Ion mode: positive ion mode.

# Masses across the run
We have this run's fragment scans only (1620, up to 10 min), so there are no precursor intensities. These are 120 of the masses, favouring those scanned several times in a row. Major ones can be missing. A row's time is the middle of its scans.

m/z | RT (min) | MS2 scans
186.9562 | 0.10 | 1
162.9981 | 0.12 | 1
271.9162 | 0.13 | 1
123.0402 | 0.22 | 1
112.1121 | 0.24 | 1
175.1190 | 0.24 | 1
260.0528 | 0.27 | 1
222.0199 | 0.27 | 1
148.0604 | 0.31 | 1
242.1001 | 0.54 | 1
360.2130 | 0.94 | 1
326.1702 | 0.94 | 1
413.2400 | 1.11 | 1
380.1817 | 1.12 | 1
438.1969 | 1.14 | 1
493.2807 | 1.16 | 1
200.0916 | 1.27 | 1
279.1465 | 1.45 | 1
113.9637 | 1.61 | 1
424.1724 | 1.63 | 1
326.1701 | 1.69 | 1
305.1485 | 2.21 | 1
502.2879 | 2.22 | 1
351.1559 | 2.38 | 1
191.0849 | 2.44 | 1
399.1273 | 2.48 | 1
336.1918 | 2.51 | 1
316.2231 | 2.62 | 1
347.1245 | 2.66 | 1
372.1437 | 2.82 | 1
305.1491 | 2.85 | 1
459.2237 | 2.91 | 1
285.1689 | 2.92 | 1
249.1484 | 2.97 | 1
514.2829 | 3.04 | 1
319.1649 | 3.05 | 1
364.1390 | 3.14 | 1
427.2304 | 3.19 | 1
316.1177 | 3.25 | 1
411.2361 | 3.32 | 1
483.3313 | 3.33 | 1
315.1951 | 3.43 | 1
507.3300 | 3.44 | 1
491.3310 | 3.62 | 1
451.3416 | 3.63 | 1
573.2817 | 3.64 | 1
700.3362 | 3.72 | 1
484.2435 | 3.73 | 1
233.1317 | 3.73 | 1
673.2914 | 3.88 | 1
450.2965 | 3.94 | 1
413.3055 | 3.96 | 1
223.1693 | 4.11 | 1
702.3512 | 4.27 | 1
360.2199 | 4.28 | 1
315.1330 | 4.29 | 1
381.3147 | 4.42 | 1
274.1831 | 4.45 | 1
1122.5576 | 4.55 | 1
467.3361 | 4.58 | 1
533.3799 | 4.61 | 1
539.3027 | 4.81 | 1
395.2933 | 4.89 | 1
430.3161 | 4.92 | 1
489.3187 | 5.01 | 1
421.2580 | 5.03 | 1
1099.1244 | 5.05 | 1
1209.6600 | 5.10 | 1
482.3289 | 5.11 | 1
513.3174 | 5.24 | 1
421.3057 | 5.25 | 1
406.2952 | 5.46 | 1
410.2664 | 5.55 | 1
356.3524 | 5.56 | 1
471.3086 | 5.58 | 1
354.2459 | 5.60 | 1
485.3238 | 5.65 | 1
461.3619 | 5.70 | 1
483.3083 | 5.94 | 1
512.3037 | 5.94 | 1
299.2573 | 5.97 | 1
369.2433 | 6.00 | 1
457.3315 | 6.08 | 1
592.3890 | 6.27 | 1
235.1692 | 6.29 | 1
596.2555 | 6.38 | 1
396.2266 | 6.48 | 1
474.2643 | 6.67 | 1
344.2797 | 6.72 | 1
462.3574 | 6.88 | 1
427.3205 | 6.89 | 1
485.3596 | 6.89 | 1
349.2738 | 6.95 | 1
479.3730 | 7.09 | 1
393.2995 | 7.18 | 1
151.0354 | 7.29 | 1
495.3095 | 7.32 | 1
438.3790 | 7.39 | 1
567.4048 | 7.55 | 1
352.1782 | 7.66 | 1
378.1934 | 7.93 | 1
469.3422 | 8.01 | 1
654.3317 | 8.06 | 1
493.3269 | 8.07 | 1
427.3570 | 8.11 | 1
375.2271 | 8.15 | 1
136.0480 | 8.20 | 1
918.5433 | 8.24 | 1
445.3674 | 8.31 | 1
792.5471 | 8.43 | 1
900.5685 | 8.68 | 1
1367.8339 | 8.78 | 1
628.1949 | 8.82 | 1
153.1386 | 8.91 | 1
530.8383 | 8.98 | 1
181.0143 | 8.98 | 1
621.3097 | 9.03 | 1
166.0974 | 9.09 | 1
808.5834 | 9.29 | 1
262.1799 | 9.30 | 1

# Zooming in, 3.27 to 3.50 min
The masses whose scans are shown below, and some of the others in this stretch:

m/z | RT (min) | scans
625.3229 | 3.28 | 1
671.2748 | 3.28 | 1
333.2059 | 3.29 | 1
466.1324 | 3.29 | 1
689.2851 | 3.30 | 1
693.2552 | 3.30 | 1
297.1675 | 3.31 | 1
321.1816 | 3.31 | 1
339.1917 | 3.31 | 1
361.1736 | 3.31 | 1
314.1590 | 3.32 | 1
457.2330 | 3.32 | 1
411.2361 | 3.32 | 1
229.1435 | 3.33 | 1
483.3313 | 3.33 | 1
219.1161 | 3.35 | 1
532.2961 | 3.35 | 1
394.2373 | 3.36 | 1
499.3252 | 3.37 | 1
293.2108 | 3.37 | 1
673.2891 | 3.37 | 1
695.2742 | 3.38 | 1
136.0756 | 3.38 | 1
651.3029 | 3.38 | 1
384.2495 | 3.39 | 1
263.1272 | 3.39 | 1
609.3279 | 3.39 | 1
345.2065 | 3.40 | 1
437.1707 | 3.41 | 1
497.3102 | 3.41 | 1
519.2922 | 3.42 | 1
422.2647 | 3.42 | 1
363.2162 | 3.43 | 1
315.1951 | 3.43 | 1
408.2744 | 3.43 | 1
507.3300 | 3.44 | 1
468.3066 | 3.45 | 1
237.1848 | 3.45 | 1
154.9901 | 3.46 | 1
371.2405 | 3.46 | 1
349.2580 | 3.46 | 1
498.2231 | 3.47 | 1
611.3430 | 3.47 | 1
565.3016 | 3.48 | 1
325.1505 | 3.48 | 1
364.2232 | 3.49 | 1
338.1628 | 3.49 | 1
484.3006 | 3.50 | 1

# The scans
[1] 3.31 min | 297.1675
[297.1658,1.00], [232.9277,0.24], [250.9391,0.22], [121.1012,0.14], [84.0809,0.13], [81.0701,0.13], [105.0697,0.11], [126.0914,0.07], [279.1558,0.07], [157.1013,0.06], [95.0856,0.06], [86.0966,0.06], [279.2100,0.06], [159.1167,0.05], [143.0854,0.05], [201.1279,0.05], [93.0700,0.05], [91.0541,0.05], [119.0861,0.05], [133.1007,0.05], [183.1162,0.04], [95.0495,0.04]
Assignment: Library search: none. No confident formula. By mass alone: 159.1167 C12H15+, 157.1013 C12H13+, 143.0854 C11H11+, 133.1007 C10H13+, 126.0914 C7H12NO+, 121.1012 C9H13+, 119.0861 C9H11+, 105.0697 C8H9+, 95.0856 C7H11+, 95.0495 C6H7O+, 93.0700 C7H9+, 91.0541 C7H7+, 86.0966 C5H12N+, 84.0809 C5H10N+, 81.0701 C6H9+. Often a marker: 91.0541 (benzyl or tropylium), 86.0966 (leucine or isoleucine immonium), 84.0809 (lysine or pipecolate immonium); isomers are possible.

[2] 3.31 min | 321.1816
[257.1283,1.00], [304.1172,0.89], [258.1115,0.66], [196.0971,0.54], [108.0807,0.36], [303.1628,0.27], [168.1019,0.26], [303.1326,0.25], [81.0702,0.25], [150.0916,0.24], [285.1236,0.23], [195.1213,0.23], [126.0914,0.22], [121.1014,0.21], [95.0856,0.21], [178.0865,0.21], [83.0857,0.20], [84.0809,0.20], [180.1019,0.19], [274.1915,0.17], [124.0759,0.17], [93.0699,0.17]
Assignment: Ion formula probably C17H25N2O4+. This scan alone may not settle the call.
Peak assignments:
- 81.0702 = C6H9+
- 83.0857 = C6H11+
- 84.0809 = C5H10N+
- 93.0699 = C7H9+
- 95.0856 = C7H11+
- 108.0807 = C7H10N+
- 121.1014 = C9H13+
- 124.0759 = C7H10NO+
- 126.0914 = C7H12NO+
- 150.0916 = C9H12NO+
- 168.1019 = C9H14NO2+
- 178.0865 = C10H12NO2+
- 180.1019 = C10H14NO2+
- 196.0971 = C10H14NO3+
- 257.1283 = C15H17N2O2+
- 258.1115 = C15H16NO3+

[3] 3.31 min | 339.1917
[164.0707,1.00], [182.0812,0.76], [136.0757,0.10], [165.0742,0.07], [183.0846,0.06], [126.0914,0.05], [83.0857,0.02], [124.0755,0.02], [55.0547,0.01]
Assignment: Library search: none. Candidate ion formulas, none certain: C17H27N2O5+ 0.66. Assuming C17H27N2O5+: fragment formulas: 182.0812 C9H12NO3+, 164.0707 C9H10NO2+, 136.0757 C8H10NO+, 126.0914 C7H12NO+.

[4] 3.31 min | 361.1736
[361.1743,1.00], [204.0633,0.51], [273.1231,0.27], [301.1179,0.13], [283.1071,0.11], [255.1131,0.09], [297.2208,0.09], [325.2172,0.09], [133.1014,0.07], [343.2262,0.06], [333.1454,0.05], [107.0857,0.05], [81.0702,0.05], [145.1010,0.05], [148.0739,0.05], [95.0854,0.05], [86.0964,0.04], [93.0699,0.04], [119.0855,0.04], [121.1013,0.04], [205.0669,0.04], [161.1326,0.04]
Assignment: Ion formula probably C17H26N2NaO5+. This ion alone may not settle the call.
Peak assignments:
- 81.0702 = C6H9+
- 86.0964 = C5H12N+
- 93.0699 = C7H9+
- 95.0854 = C7H11+
- 107.0857 = C8H11+
- 119.0855 = C9H11+
- 121.1013 = C9H13+
- 133.1014 = C10H13+
- 145.1010 = C11H13+
- 148.0739 = C7H11NNaO+
- 161.1326 = C12H17+
- 204.0633 = C9H11NNaO3+
- 255.1131 = C15H15N2O2+
- 273.1231 = C15H17N2O3+
- 361.1743 = precursor

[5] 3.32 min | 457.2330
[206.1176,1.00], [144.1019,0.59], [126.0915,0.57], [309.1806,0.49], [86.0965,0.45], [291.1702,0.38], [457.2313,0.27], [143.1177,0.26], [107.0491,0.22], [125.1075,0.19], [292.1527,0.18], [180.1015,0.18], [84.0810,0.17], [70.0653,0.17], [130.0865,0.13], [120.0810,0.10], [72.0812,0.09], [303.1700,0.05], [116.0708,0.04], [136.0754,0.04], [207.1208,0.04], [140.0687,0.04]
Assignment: Ion formula probably C25H33N2O6+.
Peak assignments:
- 70.0653 = C4H8N+
- 72.0812 = C4H10N+
- 84.0810 = C5H10N+
- 86.0965 = C5H12N+
- 107.0491 = C7H7O+
- 120.0810 = C8H10N+
- 125.1075 = C7H13N2+
- 126.0915 = C7H12NO+
- 130.0865 = C6H12NO2+
- 143.1177 = C7H15N2O+
- 144.1019 = C7H14NO2+
- 180.1015 = C10H14NO2+
- 206.1176 = C12H16NO2+
- 291.1702 = C16H23N2O3+
- 303.1700 = C17H23N2O3+
- 309.1806 = C16H25N2O4+
- 457.2313 = precursor
Structure candidates for C25H32N2O6 [M+H]+, most likely first:
- O=C(O)CCCN(CCCNC(=O)CCc1ccc(O)cc1)C(=O)CCc1ccc(O)cc1 (in silico) 12%
- none of these 88%

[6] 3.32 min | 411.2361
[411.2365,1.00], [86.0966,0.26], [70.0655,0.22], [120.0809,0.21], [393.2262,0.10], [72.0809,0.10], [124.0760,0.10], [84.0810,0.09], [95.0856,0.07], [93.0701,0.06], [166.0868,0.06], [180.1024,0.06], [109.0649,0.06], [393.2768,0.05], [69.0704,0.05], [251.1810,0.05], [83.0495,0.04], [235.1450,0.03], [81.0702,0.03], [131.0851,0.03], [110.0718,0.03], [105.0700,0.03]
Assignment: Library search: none. No confident formula. Mass differences fit H2O to 393.2262. By mass alone: 166.0868 C9H12NO2+, 131.0851 C10H11+, 124.0760 C7H10NO+, 120.0809 C8H10N+, 109.0649 C7H9O+, 105.0700 C8H9+, 95.0856 C7H11+, 93.0701 C7H9+, 86.0966 C5H12N+, 84.0810 C5H10N+, 83.0495 C5H7O+, 81.0702 C6H9+, 72.0809 C4H10N+, 70.0655 C4H8N+, 69.0704 C5H9+. Often a marker: 120.0809 (phenylalanine immonium), 86.0966 (leucine or isoleucine immonium), 84.0810 (lysine or pipecolate immonium); isomers are possible.

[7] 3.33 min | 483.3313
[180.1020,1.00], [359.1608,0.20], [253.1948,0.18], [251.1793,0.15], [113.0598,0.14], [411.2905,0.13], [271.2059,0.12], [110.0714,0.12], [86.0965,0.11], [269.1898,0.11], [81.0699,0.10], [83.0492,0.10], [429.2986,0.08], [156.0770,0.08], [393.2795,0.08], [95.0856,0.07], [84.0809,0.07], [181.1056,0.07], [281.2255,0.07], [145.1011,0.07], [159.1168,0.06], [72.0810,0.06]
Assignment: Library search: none. Candidate ion formulas, none certain: C28H43N4O3+ 0.10. By mass alone: 159.1168 C12H15+, 156.0770 C6H10N3O2+, 145.1011 C11H13+, 113.0598 C6H9O2+, 110.0714 C5H8N3+, 95.0856 C7H11+, 86.0965 C5H12N+, 84.0809 C5H10N+, 83.0492 C5H7O+, 81.0699 C6H9+, 72.0810 C4H10N+.

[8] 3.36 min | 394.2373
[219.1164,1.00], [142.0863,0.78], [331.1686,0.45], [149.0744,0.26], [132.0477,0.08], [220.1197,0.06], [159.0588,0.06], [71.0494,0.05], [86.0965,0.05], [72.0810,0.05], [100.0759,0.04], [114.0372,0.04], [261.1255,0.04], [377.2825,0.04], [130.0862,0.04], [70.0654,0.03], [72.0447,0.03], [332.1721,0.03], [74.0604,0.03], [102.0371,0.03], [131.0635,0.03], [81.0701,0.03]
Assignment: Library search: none. Candidate ion formulas, none certain: C25H32NO3+ 0.59. The first would be C25H31NO3 as [M+H]+. Assuming C25H32NO3+: fragments: 331.1686 C23H23O2+, 219.1164 C17H15+, 142.0863 C7H12NO2+, 100.0759 C5H10NO+, 86.0965 C5H12N+, 72.0810 C4H10N+, 71.0494 C4H7O+.

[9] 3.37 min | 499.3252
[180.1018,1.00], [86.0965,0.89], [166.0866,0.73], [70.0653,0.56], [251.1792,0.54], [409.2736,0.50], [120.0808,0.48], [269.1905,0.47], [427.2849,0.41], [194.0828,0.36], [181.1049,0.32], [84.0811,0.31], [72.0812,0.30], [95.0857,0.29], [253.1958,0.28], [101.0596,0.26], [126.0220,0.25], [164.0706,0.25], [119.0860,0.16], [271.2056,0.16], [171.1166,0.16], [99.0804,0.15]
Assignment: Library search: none. No confident formula. By mass alone: 171.1166 C13H15+, 120.0808 C8H10N+, 119.0860 C9H11+, 101.0596 C5H9O2+, 99.0804 C6H11O+, 95.0857 C7H11+, 86.0965 C5H12N+, 84.0811 C5H10N+, 72.0812 C4H10N+, 70.0653 C4H8N+. Often a marker: 120.0808 (phenylalanine immonium), 86.0965 (leucine or isoleucine immonium), 84.0811 (lysine or pipecolate immonium); isomers are possible.

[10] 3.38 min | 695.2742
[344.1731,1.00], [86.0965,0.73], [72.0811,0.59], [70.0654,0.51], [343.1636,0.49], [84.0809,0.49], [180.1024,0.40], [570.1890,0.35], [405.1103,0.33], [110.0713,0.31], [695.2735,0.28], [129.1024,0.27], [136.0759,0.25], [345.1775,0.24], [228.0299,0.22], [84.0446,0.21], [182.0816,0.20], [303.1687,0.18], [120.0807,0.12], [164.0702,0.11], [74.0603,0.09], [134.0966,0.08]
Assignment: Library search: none. No confident formula. By mass alone: 136.0759 C8H10NO+, 134.0966 C9H12N+, 129.1024 C6H13N2O+, 120.0807 C8H10N+, 110.0713 C5H8N3+, 86.0965 C5H12N+, 84.0809 C5H10N+, 84.0446 C4H6NO+, 74.0603 C3H8NO+, 72.0811 C4H10N+, 70.0654 C4H8N+. Often a marker: 136.0759 (tyrosine immonium), 110.0713 (histidine immonium), 86.0965 (leucine or isoleucine immonium); isomers are possible.

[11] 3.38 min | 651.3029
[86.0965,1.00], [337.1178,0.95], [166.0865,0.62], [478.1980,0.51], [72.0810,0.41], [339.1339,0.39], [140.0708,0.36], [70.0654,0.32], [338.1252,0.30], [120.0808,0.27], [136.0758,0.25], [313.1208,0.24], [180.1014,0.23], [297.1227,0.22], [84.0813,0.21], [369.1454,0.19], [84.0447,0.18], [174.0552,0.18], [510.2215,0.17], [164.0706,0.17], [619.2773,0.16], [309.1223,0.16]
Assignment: C34H43N4O9+; most likely C34H42N4O9 as [M+H]+. No structure assigned.
Peak assignments:
- 70.0654 = C4H8N+
- 72.0810 = C4H10N+
- 84.0447 = C4H6NO+
- 84.0813 = C5H10N+
- 86.0965 = C5H12N+
- 120.0808 = C8H10N+
- 136.0758 = C8H10NO+
- 140.0708 = C7H10NO2+
- 164.0706 = C9H10NO2+
- 166.0865 = C9H12NO2+
- 174.0552 = C10H8NO2+
- 180.1014 = C10H14NO2+
- 297.1227 = C17H17N2O3+
- 309.1223 = C18H17N2O3+
- 313.1208 = C20H15N3O+•
- 337.1178 = C19H17N2O4+
- 338.1252 = C19H18N2O4+•
- 339.1339 = C19H19N2O4+
- 369.1454 = C20H21N2O5+
- 478.1980 = C26H28N3O6+
- 510.2215 = C27H32N3O7+
- 619.2773 = C33H39N4O8+ (CH4O lost)

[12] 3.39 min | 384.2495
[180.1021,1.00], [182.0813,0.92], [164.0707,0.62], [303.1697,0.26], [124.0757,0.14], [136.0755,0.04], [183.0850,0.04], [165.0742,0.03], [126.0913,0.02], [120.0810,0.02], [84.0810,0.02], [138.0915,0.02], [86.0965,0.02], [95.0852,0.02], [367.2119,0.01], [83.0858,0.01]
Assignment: Ion formula probably C19H34N3O5+. This scan alone may not settle the call.
Peak assignments:
- 124.0757 = C7H10NO+
- 136.0755 = C8H10NO+
- 164.0707 = C9H10NO2+
- 180.1021 = C10H14NO2+
- 182.0813 = C9H12NO3+
- 303.1697 = C17H23N2O3+

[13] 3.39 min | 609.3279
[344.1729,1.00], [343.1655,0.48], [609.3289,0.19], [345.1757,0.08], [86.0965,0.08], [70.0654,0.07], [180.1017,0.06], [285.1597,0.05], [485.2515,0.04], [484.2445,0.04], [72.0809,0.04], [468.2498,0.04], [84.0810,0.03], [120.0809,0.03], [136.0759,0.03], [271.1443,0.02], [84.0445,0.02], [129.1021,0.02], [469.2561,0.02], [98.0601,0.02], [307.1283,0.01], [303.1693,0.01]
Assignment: Ion formula probably C33H45N4O7+.
Peak assignments:
- 70.0654 = C4H8N+
- 86.0965 = C5H12N+
- 180.1017 = C10H14NO2+
- 285.1597 = C17H21N2O2+
- 343.1655 = C19H23N2O4+
- 344.1729 = C19H24N2O4+•
- 609.3289 = precursor

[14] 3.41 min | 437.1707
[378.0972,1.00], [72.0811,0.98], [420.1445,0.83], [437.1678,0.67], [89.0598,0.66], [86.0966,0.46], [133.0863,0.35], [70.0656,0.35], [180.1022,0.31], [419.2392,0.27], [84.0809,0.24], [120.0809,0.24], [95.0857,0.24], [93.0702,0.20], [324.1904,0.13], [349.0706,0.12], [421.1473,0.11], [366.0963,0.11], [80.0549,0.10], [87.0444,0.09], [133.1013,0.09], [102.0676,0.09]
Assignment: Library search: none. Candidate ion formulas, none certain: C24H25N2O6+ 0.82; C16H29N4O8S+ 0.12. Assuming C24H25N2O6+: peaks explained: 420.1445 C24H22NO6+, 378.0972 C21H16NO6+, 366.0963 C20H16NO6+, 349.0706 C20H13O6+, 180.1022 C10H14NO2+, 133.1013 C10H13+, 120.0809 C8H10N+, 95.0857 C7H11+, 93.0702 C7H9+, 87.0444 C4H7O2+, 86.0966 C5H12N+, 84.0809 C5H10N+, 72.0811 C4H10N+, 70.0656 C4H8N+. Mass differences fit NH3 to 420.1445, C3H9N to 378.0972.

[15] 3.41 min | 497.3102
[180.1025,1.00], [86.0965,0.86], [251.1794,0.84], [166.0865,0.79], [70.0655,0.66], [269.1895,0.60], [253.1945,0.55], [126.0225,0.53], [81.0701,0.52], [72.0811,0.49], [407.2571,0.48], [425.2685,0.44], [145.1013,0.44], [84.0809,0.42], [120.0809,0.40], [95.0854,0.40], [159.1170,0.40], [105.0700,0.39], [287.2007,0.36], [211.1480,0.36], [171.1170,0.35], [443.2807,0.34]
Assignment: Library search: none. No confident formula. By mass alone: 171.1170 C13H15+, 159.1170 C12H15+, 145.1013 C11H13+, 120.0809 C8H10N+, 105.0700 C8H9+, 95.0854 C7H11+, 86.0965 C5H12N+, 84.0809 C5H10N+, 81.0701 C6H9+, 72.0811 C4H10N+, 70.0655 C4H8N+. Often a marker: 120.0809 (phenylalanine immonium), 86.0965 (leucine or isoleucine immonium), 84.0809 (lysine or pipecolate immonium); isomers are possible.

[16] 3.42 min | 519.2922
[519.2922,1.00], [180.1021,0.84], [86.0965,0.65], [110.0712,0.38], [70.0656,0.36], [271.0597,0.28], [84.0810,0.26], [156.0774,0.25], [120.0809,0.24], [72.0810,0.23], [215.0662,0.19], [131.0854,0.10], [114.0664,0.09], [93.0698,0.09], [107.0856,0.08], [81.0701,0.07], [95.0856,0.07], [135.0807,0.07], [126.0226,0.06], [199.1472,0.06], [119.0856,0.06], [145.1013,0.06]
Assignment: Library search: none. Candidate ion formulas, none certain: C25H39N6O6+ 0.12. By mass alone: 145.1013 C11H13+, 135.0807 C9H11O+, 131.0854 C10H11+, 120.0809 C8H10N+, 119.0856 C9H11+, 110.0712 C5H8N3+, 107.0856 C8H11+, 95.0856 C7H11+, 93.0698 C7H9+, 86.0965 C5H12N+, 84.0810 C5H10N+, 81.0701 C6H9+, 72.0810 C4H10N+, 70.0656 C4H8N+. Often a marker: 120.0809 (phenylalanine immonium), 110.0712 (histidine immonium), 86.0965 (leucine or isoleucine immonium); isomers are possible.

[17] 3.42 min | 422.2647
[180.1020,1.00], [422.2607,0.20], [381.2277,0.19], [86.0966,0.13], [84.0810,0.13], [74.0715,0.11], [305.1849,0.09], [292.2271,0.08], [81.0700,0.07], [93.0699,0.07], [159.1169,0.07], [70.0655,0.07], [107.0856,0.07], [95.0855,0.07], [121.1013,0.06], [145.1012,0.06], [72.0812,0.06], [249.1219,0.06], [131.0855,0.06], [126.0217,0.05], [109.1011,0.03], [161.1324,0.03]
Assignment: Ion formula probably C22H36N3O5+.
Peak assignments:
- 70.0655 = C4H8N+
- 72.0812 = C4H10N+
- 81.0700 = C6H9+
- 84.0810 = C5H10N+
- 86.0966 = C5H12N+
- 93.0699 = C7H9+
- 95.0855 = C7H11+
- 107.0856 = C8H11+
- 121.1013 = C9H13+
- 131.0855 = C10H11+
- 145.1012 = C11H13+
- 159.1169 = C12H15+
- 180.1020 = C10H14NO2+
- 292.2271 = C18H30NO2+
- 305.1849 = C17H25N2O3+
- 381.2277 = C19H31N3O5+•
- 422.2607 = precursor

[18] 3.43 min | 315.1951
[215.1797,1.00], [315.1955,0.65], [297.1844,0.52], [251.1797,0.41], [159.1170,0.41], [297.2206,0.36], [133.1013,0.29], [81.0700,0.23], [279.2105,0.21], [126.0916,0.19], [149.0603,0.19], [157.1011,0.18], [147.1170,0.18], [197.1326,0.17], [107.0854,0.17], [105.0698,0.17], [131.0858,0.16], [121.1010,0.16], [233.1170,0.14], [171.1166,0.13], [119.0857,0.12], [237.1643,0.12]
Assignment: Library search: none. No confident formula. Mass differences fit H2O to 297.1844, CH2O2 + H2O to 251.1797. By mass alone: 171.1166 C13H15+, 159.1170 C12H15+, 157.1011 C12H13+, 147.1170 C11H15+, 133.1013 C10H13+, 131.0858 C10H11+, 126.0916 C7H12NO+, 121.1010 C9H13+, 119.0857 C9H11+, 107.0854 C8H11+, 105.0698 C8H9+, 81.0700 C6H9+.

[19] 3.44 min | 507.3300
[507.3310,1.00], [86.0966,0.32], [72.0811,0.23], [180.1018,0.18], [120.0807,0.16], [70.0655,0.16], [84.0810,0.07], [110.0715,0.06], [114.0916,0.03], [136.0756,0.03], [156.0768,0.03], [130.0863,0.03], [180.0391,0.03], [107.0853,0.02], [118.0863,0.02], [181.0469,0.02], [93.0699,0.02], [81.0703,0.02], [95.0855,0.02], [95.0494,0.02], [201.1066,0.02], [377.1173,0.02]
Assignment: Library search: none. No confident formula. By mass alone: 156.0768 C6H10N3O2+, 136.0756 C8H10NO+, 130.0863 C6H12NO2+, 120.0807 C8H10N+, 118.0863 C5H12NO2+, 114.0916 C6H12NO+, 110.0715 C5H8N3+, 107.0853 C8H11+, 95.0855 C7H11+, 95.0494 C6H7O+, 93.0699 C7H9+, 86.0966 C5H12N+, 84.0810 C5H10N+, 81.0703 C6H9+, 72.0811 C4H10N+, 70.0655 C4H8N+. Often a marker: 120.0807 (phenylalanine immonium), 110.0715 (histidine immonium), 86.0966 (leucine or isoleucine immonium); isomers are possible.

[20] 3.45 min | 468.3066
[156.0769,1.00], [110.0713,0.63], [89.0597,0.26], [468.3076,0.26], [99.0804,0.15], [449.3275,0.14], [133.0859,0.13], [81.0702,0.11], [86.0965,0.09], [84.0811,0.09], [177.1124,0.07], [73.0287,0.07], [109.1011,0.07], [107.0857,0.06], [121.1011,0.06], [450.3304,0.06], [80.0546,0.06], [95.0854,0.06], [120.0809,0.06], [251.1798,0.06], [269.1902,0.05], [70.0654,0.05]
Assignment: C24H42N3O6+; most likely C24H41N3O6 as [M+H]+. No structure assigned.
Peak assignments:
- 70.0654 = C4H8N+
- 73.0287 = C3H5O2+
- 81.0702 = C6H9+
- 84.0811 = C5H10N+
- 86.0965 = C5H12N+
- 95.0854 = C7H11+
- 99.0804 = C6H11O+
- 107.0857 = C8H11+
- 109.1011 = C8H13+
- 110.0713 = C5H8N3+
- 120.0809 = C8H10N+
- 121.1011 = C9H13+
- 156.0769 = C6H10N3O2+
- 251.1798 = C19H23+
- 468.3076 = precursor
Structure candidates for C24H41N3O6 [M+H]+, most likely first:
- CCCCCCCCC1OOC(CCCCCCCC(=O)NC(Cc2cnc[nH]2)C(=O)O)O1 (in silico) 11%
- none of these 89%

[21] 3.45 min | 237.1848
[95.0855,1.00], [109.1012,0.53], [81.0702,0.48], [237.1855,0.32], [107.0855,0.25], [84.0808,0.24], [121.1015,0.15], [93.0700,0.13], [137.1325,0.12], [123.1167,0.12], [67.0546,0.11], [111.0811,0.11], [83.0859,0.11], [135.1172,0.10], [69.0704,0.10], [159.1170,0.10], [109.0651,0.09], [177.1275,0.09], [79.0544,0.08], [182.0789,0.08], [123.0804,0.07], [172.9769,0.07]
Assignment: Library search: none. No confident formula. By mass alone: 137.1325 C10H17+, 135.1172 C10H15+, 123.1167 C9H15+, 123.0804 C8H11O+, 121.1015 C9H13+, 111.0811 C7H11O+, 109.1012 C8H13+, 109.0651 C7H9O+, 107.0855 C8H11+, 95.0855 C7H11+, 93.0700 C7H9+, 83.0859 C6H11+, 81.0702 C6H9+, 79.0544 C6H7+, 69.0704 C5H9+, 67.0546 C5H7+.

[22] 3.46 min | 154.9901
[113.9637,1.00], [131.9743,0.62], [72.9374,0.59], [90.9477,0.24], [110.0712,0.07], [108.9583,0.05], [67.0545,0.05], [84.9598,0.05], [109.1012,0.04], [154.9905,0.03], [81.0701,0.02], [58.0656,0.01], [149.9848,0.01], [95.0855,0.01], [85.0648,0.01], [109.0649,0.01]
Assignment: Likely inorganic or metal-containing ion.

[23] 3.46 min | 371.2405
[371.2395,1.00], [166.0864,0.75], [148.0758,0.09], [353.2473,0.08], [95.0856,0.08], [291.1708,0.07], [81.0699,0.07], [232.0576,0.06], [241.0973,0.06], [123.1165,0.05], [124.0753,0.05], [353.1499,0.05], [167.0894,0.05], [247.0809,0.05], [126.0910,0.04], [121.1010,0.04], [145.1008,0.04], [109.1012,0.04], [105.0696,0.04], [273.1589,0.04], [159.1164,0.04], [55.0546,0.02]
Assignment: Ion formula probably C18H36NaO6+. This ion alone may not settle the call.

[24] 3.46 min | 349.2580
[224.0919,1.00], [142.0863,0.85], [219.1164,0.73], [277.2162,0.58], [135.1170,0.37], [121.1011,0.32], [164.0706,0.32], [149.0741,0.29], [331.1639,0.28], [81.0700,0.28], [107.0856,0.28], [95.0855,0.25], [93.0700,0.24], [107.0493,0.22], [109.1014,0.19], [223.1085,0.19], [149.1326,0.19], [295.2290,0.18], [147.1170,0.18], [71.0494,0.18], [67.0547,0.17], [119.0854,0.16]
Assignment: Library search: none. No confident formula. By mass alone: 149.1326 C11H17+, 147.1170 C11H15+, 142.0863 C7H12NO2+, 135.1170 C10H15+, 121.1011 C9H13+, 119.0854 C9H11+, 109.1014 C8H13+, 107.0856 C8H11+, 107.0493 C7H7O+, 95.0855 C7H11+, 93.0700 C7H9+, 81.0700 C6H9+, 71.0494 C4H7O+, 67.0547 C5H7+.

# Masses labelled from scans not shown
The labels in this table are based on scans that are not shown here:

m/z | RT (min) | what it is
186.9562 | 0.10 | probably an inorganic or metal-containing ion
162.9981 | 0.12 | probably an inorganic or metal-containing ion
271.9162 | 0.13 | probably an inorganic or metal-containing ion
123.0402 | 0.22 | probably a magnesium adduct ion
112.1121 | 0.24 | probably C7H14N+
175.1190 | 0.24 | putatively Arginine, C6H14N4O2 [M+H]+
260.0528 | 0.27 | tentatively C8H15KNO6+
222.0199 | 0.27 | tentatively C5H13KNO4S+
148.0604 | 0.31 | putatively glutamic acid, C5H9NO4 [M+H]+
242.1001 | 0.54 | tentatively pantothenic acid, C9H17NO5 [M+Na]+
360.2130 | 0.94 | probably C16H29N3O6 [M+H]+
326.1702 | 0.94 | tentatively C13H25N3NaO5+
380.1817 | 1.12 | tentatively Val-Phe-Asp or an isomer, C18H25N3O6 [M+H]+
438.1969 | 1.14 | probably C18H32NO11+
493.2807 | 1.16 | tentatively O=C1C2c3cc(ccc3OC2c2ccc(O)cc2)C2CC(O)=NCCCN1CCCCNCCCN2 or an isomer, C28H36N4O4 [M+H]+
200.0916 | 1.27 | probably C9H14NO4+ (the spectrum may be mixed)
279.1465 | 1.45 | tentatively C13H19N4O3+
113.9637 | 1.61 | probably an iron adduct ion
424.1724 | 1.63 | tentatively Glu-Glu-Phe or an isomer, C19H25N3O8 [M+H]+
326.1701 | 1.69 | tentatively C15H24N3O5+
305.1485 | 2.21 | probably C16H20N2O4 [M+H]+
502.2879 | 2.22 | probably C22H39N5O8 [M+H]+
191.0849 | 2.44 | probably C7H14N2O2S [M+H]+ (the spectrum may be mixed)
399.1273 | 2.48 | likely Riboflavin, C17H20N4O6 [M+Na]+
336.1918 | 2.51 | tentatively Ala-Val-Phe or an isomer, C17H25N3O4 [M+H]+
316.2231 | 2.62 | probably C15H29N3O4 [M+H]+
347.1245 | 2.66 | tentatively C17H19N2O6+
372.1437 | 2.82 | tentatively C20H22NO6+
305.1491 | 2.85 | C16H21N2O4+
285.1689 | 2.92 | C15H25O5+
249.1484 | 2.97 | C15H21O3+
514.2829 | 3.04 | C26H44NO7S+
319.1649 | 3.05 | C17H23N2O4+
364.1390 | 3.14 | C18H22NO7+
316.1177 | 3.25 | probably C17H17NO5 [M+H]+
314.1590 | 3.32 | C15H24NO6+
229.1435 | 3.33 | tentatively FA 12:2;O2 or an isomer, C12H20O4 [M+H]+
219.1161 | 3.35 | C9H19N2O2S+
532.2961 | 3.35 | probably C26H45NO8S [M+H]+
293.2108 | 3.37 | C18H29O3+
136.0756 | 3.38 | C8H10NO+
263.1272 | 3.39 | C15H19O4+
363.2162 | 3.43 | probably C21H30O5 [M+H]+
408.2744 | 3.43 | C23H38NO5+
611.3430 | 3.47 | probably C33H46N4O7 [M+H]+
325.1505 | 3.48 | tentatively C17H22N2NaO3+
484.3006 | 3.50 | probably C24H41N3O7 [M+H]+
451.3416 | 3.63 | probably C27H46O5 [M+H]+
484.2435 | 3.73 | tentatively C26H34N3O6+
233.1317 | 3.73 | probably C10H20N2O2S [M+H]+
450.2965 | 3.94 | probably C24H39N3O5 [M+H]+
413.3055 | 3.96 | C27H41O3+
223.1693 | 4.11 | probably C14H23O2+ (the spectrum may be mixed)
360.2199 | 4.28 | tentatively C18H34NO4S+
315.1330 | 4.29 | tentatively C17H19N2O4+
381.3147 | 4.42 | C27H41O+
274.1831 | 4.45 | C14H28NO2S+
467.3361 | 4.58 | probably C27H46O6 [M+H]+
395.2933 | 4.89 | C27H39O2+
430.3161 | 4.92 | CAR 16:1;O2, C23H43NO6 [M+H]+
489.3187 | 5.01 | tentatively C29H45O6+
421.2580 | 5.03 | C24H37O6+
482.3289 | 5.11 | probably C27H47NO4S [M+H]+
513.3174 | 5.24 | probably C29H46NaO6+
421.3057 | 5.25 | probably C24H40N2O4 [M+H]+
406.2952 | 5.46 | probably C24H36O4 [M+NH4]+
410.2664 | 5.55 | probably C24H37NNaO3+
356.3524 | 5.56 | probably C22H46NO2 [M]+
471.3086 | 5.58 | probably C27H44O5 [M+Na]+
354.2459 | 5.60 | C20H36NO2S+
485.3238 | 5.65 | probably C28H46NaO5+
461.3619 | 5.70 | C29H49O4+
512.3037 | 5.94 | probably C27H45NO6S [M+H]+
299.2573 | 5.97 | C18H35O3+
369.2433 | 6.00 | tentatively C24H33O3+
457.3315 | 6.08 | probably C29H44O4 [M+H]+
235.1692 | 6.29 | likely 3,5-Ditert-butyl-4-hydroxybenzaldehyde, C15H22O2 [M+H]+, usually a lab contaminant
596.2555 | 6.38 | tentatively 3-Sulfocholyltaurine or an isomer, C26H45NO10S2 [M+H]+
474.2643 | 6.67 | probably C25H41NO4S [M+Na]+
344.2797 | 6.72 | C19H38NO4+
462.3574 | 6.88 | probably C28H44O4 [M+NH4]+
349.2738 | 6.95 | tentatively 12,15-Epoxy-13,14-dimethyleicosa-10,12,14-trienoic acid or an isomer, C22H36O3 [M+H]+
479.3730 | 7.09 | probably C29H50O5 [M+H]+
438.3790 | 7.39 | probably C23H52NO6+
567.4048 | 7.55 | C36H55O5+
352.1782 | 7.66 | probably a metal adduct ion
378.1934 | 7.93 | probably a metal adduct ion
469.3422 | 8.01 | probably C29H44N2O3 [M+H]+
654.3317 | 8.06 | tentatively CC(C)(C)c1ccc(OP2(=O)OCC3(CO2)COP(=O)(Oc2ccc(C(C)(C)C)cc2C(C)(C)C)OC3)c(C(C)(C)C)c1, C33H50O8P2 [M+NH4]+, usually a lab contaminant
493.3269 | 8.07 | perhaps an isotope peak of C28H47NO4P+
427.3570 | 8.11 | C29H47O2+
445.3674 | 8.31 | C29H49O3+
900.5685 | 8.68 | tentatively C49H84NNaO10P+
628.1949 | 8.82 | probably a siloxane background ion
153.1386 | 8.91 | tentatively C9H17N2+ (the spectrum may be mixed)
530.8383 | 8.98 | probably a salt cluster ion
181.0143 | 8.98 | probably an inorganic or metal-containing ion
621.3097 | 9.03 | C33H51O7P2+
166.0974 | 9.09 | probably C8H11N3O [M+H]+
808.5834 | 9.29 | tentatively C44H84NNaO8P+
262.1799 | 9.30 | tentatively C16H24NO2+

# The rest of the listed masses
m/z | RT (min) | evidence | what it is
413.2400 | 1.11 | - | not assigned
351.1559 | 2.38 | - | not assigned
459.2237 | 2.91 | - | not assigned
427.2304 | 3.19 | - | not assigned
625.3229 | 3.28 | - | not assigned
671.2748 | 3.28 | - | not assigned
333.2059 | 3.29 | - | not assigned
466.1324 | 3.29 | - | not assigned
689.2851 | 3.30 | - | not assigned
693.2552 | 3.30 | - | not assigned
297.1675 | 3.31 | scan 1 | not assigned
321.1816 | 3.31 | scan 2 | tentatively C17H25N2O4+
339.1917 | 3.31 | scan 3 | not assigned
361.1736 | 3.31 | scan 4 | tentatively C17H26N2NaO5+
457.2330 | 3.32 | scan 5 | tentatively C25H33N2O6+
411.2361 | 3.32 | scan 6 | not assigned
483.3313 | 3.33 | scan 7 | not assigned
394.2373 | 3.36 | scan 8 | not assigned
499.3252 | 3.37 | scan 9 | not assigned
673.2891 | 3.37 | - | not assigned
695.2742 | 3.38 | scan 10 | not assigned
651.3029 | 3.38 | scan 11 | probably C34H42N4O9 [M+H]+
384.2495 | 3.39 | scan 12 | tentatively C19H34N3O5+
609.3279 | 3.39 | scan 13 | tentatively C33H45N4O7+
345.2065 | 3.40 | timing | probably [M+H-H2O]+ of the molecule that gives 363.2162 (C21H30O5)
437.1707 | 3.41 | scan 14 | not assigned
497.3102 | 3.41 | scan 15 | not assigned
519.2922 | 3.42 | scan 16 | not assigned
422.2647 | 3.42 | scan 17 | tentatively C22H36N3O5+
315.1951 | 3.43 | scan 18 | not assigned
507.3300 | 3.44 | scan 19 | not assigned
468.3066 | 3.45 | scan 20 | probably C24H41N3O6 [M+H]+
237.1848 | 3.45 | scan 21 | not assigned
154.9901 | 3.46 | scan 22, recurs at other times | probably an inorganic or metal-containing ion (perhaps background, or a peak's tail)
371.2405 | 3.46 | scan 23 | tentatively C18H36NaO6+
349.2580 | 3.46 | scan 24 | not assigned
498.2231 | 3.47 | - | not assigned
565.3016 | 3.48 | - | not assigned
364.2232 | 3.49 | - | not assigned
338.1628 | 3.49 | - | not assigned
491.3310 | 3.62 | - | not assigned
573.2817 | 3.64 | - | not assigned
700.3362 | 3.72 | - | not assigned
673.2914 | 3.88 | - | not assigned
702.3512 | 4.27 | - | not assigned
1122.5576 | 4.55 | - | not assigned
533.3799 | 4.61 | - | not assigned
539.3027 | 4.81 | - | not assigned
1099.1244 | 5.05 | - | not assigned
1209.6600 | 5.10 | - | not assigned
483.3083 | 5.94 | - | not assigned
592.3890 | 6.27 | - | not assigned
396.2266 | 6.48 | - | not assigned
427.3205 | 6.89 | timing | probably [M+H-H2O]+ of the molecule that gives 462.3574 (C28H44O4)
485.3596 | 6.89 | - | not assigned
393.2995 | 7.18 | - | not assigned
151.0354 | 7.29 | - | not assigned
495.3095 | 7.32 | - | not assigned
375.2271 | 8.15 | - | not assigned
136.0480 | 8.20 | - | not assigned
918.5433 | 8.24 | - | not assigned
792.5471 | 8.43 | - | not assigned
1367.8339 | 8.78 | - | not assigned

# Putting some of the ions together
- At 3.43 min, 2 masses probably come from one molecule, C21H30O5: 363.2162 [M+H]+ and 345.2065 [M+H-H2O]+.
- At 6.88 min, 2 masses probably come from one molecule, C28H44O4: 462.3574 [M+NH4]+ and 427.3205 [M+H-H2O]+.